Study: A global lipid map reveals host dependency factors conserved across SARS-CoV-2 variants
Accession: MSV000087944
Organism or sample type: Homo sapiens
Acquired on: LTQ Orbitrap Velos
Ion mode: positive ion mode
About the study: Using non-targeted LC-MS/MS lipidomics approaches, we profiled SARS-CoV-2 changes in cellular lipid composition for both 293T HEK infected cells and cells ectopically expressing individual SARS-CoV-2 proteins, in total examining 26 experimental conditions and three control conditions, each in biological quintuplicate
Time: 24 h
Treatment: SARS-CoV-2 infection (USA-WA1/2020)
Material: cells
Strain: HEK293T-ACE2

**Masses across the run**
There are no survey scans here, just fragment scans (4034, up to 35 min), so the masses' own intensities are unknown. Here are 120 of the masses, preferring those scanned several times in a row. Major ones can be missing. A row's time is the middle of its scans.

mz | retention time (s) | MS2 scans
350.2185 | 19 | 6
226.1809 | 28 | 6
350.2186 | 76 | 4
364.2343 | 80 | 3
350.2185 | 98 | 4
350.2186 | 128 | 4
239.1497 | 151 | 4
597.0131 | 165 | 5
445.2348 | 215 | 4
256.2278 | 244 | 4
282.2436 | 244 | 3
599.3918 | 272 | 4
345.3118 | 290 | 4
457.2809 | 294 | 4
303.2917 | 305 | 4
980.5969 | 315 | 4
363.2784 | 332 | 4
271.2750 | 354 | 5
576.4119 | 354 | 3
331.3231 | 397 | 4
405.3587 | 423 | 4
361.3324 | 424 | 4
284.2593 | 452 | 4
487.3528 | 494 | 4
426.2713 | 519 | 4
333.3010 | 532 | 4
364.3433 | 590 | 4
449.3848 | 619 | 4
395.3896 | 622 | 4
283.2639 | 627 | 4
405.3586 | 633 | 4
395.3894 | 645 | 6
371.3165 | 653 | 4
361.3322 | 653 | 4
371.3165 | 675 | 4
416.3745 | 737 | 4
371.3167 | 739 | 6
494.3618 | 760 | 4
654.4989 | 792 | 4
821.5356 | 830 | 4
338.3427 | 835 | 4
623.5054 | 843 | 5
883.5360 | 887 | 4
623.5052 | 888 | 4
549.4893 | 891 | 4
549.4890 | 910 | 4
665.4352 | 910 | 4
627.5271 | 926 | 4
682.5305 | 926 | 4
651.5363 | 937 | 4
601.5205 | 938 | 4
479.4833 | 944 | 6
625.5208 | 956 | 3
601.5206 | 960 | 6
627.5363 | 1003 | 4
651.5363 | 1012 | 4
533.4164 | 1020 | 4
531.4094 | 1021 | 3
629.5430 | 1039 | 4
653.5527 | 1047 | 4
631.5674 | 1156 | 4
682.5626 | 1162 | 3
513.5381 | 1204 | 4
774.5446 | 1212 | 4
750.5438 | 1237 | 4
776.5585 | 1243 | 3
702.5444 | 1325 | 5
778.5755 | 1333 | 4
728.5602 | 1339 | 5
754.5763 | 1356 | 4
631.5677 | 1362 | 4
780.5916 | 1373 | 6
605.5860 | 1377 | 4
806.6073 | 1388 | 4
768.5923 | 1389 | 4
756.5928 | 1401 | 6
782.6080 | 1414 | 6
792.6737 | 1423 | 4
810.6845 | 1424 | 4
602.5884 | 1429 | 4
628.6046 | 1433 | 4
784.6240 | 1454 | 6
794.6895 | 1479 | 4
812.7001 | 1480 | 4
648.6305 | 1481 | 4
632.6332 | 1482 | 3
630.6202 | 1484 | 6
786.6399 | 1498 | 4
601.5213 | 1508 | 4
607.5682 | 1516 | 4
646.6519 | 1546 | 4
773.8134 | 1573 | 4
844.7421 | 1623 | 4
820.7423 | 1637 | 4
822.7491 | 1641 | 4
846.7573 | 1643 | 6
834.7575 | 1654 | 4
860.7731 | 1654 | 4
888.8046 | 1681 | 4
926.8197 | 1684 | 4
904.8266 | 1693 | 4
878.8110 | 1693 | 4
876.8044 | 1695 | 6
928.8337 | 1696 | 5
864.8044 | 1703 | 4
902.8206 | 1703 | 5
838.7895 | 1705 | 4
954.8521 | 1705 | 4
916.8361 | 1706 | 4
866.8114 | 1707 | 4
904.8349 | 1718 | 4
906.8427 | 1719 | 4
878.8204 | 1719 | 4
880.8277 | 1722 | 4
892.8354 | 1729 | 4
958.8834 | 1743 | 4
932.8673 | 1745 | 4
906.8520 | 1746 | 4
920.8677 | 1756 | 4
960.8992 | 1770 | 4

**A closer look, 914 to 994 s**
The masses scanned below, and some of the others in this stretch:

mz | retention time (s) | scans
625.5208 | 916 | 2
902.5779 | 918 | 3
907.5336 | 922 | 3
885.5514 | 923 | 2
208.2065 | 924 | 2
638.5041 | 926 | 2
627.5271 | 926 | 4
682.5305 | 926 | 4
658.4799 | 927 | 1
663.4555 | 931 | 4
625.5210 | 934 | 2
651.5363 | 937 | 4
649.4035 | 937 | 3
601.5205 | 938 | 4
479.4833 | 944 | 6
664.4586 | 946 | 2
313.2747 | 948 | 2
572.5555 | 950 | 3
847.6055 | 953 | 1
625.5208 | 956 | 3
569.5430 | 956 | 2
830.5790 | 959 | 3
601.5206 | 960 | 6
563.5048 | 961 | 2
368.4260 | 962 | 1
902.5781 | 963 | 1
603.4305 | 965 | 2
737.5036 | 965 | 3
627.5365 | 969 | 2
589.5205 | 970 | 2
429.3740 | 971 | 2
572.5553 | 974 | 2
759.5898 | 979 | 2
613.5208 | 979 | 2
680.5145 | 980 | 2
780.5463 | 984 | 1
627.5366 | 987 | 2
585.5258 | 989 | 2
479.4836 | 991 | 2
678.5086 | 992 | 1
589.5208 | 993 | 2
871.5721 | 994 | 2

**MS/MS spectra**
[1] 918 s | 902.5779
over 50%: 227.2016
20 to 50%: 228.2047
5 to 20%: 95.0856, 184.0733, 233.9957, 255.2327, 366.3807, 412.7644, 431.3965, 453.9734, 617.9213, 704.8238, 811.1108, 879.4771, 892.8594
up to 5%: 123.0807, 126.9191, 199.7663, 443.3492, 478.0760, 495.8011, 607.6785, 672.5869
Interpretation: A weak lead: PI 38:5, C47H81O13P, [M+NH4]+. This scan alone may not settle the call.
Peak formulas, by exact mass:
  95.0856 C7H11+
  123.0807 C8H11O+
  184.0733 C5H15NO4P+
  227.2016 C14H27O2+
  255.2327 C16H31O2+

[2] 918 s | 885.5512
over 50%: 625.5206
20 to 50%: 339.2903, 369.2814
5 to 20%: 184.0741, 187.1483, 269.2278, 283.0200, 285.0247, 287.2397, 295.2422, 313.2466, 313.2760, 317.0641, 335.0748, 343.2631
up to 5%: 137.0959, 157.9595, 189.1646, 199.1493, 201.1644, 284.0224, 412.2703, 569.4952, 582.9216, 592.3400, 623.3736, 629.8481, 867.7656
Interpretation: Ion C47H82O13P+, likely [M+H]+ of C47H81O13P; structure open. Class: Glycerophospholipids.
Peak formulas, by exact mass:
  187.1483 C14H19+
  269.2278 C20H29+
  285.0247 C11H9O9+
  295.2422 C22H31+
  313.2760 C19H37O3+
  317.0641 C9H18O10P+
  335.0748 C9H20O11P+
  339.2903 C21H39O3+
  343.2631 C23H35O2+
  369.2814 C25H37O2+
  623.3736 C34H56O8P+

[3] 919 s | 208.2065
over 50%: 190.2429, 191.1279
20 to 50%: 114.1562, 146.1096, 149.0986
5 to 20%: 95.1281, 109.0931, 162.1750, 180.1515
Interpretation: Tentative composition C14H26N+. Much of the strong signal is not assigned to this ion.

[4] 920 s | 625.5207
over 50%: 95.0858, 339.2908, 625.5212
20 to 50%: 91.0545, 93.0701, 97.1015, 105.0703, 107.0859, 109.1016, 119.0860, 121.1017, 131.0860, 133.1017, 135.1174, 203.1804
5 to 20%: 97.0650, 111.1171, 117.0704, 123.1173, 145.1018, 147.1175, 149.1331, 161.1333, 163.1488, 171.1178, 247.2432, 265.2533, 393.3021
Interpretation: The ion is C41H69O4+. Class: Glycerolipids.
Peak formulas, by exact mass:
  91.0545 C7H7+
  93.0701 C7H9+
  95.0858 C7H11+
  97.0650 C6H9O+
  97.1015 C7H13+
  105.0703 C8H9+
  107.0859 C8H11+
  109.1016 C8H13+
  111.1171 C8H15+
  117.0704 C9H9+
  119.0860 C9H11+
  121.1017 C9H13+
  123.1173 C9H15+
  131.0860 C10H11+
  133.1017 C10H13+
  135.1174 C10H15+
  145.1018 C11H13+
  147.1175 C11H15+
  149.1331 C11H17+
  161.1333 C12H17+
  163.1488 C12H19+
  171.1178 C13H15+
  203.1804 C15H23+
  247.2432 C18H31+
  265.2533 C18H33O+
  339.2908 C21H39O3+
  393.3021 C24H41O4+
  625.5212 C41H69O4+ (precursor)

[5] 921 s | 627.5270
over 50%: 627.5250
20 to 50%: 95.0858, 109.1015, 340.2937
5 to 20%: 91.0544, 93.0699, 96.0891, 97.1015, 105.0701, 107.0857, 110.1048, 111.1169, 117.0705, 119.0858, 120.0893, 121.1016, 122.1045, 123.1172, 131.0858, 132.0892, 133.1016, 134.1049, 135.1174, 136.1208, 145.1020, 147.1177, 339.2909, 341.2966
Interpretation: Fragments with one fitting formula: 147.1177 C11H15+, 145.1020 C11H13+, 135.1174 C10H15+, 133.1016 C10H13+, 131.0858 C10H11+, 123.1172 C9H15+, 121.1016 C9H13+, 119.0858 C9H11+, 117.0705 C9H9+, 111.1169 C8H15+, 109.1015 C8H13+, 107.0857 C8H11+, 105.0701 C8H9+, 97.1015 C7H13+, 95.0858 C7H11+, 93.0699 C7H9+, 91.0544 C7H7+. No confident formula. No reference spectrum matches.

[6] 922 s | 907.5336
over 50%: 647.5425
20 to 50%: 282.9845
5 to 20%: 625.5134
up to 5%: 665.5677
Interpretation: Elutes with scan 1, and together they fit one molecule, C47H81O13P, as [M+NH4]+ there and [M+Na]+ here. That would make the ion C47H81NaO13P+.
Peak formulas, by exact mass:
  282.9845 C5H9NaO10P+

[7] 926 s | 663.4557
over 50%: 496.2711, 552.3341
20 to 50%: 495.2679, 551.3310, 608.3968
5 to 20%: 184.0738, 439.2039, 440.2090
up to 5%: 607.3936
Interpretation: Likely Tris(2,4-di-tert-butylphenyl)phosphate, CC(C)(C)c1ccc(OP(=O)(Oc2ccc(C(C)(C)C)cc2C(C)(C)C)Oc2ccc(C(C)(C)C)cc2C(C)(C)C)c(C(C)(C)C)c1 (C42H63O4P, [M+H]+).

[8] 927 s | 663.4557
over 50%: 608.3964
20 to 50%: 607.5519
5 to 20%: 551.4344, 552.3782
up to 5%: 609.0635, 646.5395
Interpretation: The ion is C42H64O4P+. This scan alone may not settle the call.

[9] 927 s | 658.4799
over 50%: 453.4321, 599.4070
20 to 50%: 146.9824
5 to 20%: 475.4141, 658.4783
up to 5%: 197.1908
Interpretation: Ion C34H70NNaO7P+, likely [M+Na]+ of C34H70NO7P; structure open. Class: Glycerophospholipids.
Peak formulas, by exact mass:
  146.9824 C2H5NaO4P+
  453.4321 C29H57O3+
  475.4141 C29H56NaO3+
  599.4070 C31H61NaO7P+ (loss of C3H9N)
  658.4783 C34H70NNaO7P+ (precursor)

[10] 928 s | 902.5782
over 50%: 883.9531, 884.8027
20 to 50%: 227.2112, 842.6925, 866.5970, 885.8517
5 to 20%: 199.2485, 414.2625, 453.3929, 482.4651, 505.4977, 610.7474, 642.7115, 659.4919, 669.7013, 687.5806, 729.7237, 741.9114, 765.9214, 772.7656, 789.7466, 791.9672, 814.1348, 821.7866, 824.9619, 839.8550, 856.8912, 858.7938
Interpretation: Tentative composition C47H85NO13P+. This scan alone may not settle the call. Much of the strong signal is not assigned to this ion.

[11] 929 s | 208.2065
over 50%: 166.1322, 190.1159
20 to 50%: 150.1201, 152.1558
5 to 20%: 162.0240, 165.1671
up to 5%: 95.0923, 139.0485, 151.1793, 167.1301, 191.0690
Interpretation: Tentative composition C14H26N+. Much of the strong signal is not assigned to this ion.

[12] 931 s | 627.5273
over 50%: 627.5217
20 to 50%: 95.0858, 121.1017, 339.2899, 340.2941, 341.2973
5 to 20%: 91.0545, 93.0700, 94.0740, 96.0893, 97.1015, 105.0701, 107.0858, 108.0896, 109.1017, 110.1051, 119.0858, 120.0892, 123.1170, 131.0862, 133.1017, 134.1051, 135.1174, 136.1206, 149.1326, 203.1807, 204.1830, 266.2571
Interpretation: Fragments with one fitting formula: 149.1326 C11H17+, 135.1174 C10H15+, 133.1017 C10H13+, 131.0862 C10H11+, 123.1170 C9H15+, 121.1017 C9H13+, 119.0858 C9H11+, 109.1017 C8H13+, 107.0858 C8H11+, 105.0701 C8H9+, 97.1015 C7H13+, 95.0858 C7H11+, 93.0700 C7H9+, 91.0545 C7H7+. No confident formula. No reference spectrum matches.

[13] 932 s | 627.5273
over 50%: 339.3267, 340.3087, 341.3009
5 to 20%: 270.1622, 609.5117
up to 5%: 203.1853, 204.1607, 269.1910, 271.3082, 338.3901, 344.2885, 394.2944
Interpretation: Tentative composition C41H69O4+. The selected precursor is its M+2 isotope peak.

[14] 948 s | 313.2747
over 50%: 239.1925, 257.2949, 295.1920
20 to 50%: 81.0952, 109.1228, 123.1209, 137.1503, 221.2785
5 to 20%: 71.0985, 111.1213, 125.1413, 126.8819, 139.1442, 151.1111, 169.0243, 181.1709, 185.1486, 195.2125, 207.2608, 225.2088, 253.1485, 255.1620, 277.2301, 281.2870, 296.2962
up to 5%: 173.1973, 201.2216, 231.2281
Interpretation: The ion is C19H37O3+. This scan alone may not settle the call. Much of the strong signal is not assigned to this ion.

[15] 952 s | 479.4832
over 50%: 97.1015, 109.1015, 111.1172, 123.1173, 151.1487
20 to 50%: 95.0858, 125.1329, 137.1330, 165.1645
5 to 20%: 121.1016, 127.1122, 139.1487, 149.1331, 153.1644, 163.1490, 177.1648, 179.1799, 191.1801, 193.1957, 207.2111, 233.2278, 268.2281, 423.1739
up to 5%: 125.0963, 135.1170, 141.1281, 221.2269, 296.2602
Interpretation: Formula candidates: C32H63O2+, score 0.86. Assuming C32H63O2+: fragment formulas: 233.2278 C17H29+, 207.2111 C15H27+, 193.1957 C14H25+, 191.1801 C14H23+, 179.1799 C13H23+, 177.1648 C13H21+, 165.1645 C12H21+, 163.1490 C12H19+, 153.1644 C11H21+, 151.1487 C11H19+, 149.1331 C11H17+, 139.1487 C10H19+, 137.1330 C10H17+, 127.1122 C8H15O+, 125.1329 C9H17+, 123.1173 C9H15+, 121.1016 C9H13+, 111.1172 C8H15+, 109.1015 C8H13+, 97.1015 C7H13+, 95.0858 C7H11+. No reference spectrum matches.

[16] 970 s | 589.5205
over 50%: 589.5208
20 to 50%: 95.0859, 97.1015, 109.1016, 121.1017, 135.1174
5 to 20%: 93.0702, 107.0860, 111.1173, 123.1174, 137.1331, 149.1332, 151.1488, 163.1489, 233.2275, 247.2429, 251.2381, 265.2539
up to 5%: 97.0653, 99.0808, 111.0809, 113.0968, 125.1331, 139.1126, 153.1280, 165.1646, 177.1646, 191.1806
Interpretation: The ion is C38H69O4+. Class: Glycerolipids.
Peak formulas, by exact mass:
  93.0702 C7H9+
  95.0859 C7H11+
  97.0653 C6H9O+
  97.1015 C7H13+
  99.0808 C6H11O+
  107.0860 C8H11+
  109.1016 C8H13+
  111.0809 C7H11O+
  111.1173 C8H15+
  113.0968 C7H13O+
  121.1017 C9H13+
  123.1174 C9H15+
  125.1331 C9H17+
  135.1174 C10H15+
  137.1331 C10H17+
  139.1126 C9H15O+
  149.1332 C11H17+
  151.1488 C11H19+
  153.1280 C10H17O+
  163.1489 C12H19+
  165.1646 C12H21+
  177.1646 C13H21+
  191.1806 C14H23+
  233.2275 C17H29+
  247.2429 C18H31+
  251.2381 C17H31O+
  265.2539 C18H33O+
  589.5208 C38H69O4+ (precursor)

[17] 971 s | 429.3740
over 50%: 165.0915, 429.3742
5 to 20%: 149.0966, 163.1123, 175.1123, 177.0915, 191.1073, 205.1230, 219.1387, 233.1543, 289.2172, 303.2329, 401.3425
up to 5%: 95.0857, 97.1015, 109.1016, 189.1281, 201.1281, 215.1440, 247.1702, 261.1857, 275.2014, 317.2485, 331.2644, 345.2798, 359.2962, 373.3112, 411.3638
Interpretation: The ion is C29H49O2+. Class: Prenol lipids.
Peak formulas, by exact mass:
  149.0966 C10H13O+
  163.1123 C11H15O+
  165.0915 C10H13O2+
  175.1123 C12H15O+
  177.0915 C11H13O2+
  191.1073 C12H15O2+
  205.1230 C13H17O2+
  219.1387 C14H19O2+
  233.1543 C15H21O2+
  247.1702 C16H23O2+
  275.2014 C18H27O2+
  289.2172 C19H29O2+
  303.2329 C20H31O2+
  401.3425 C27H45O2+ (loss of C2H4)
  429.3742 C29H49O2+ (precursor)

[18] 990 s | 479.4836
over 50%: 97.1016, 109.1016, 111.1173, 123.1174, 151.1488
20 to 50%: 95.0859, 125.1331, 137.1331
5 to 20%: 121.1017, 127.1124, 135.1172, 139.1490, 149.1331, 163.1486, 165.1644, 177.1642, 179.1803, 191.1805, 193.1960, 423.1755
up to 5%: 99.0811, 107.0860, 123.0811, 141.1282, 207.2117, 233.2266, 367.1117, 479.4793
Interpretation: The ion is best explained as C32H63O2+.
Peak formulas, by exact mass:
  95.0859 C7H11+
  97.1016 C7H13+
  99.0811 C6H11O+
  107.0860 C8H11+
  109.1016 C8H13+
  111.1173 C8H15+
  121.1017 C9H13+
  123.0811 C8H11O+
  123.1174 C9H15+
  125.1331 C9H17+
  127.1124 C8H15O+
  135.1172 C10H15+
  137.1331 C10H17+
  139.1490 C10H19+
  149.1331 C11H17+
  151.1488 C11H19+
  163.1486 C12H19+
  165.1644 C12H21+
  177.1642 C13H21+
  179.1803 C13H23+
  191.1805 C14H23+
  193.1960 C14H25+
  207.2117 C15H27+
  233.2266 C17H29+
  479.4793 C32H63O2+ (precursor)

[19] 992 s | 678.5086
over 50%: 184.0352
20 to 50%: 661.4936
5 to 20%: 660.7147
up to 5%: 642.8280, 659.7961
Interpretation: Tentative composition C36H73NO8P+. This scan alone may not settle the call.

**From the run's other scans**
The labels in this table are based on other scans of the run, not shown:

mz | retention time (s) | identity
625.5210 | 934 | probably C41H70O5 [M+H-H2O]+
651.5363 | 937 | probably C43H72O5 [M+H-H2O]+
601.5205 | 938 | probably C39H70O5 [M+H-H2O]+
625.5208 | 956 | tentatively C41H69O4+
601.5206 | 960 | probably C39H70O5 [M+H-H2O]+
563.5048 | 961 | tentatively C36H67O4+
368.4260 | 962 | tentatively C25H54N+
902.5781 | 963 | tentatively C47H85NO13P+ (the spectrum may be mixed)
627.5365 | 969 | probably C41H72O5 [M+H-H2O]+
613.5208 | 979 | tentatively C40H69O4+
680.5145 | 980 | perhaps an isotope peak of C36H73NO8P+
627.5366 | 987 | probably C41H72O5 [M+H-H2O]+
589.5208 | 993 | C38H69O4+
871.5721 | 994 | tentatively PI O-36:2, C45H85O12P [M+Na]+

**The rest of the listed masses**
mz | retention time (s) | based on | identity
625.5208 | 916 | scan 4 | C41H69O4+
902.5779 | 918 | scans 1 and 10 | tentatively PI 38:5, C47H81O13P [M+NH4]+
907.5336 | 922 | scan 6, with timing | probably [M+Na]+ of the molecule that gives 902.5779 (tentatively PI 38:5)
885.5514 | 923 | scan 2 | probably C47H81O13P [M+H]+
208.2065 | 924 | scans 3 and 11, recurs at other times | tentatively C14H26N+ (the spectrum may be mixed) (perhaps background, or a peak's tail)
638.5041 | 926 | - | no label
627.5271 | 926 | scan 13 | perhaps an isotope peak of C41H69O4+
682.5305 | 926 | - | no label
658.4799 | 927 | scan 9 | probably C34H70NO7P [M+Na]+
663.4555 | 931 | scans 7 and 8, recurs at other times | likely Tris(2,4-di-tert-butylphenyl)phosphate, C42H63O4P [M+H]+, usually a lab contaminant (perhaps background, or a peak's tail)
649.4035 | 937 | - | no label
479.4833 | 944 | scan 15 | no label
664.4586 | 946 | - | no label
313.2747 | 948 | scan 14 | probably C19H37O3+ (the spectrum may be mixed)
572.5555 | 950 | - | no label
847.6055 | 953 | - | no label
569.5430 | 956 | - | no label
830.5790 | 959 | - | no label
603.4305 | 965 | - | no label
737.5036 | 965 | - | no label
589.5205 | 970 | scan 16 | C38H69O4+
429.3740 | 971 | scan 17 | C29H49O2+
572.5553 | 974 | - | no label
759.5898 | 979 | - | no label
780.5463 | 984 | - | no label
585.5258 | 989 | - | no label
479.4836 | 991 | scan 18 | C32H63O2+
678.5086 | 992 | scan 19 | tentatively C36H73NO8P+

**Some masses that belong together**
- At 918 s, 2 masses probably come from one molecule, tentatively PI 38:5 (C47H81O13P): 902.5779 [M+NH4]+ and 907.5336 [M+Na]+.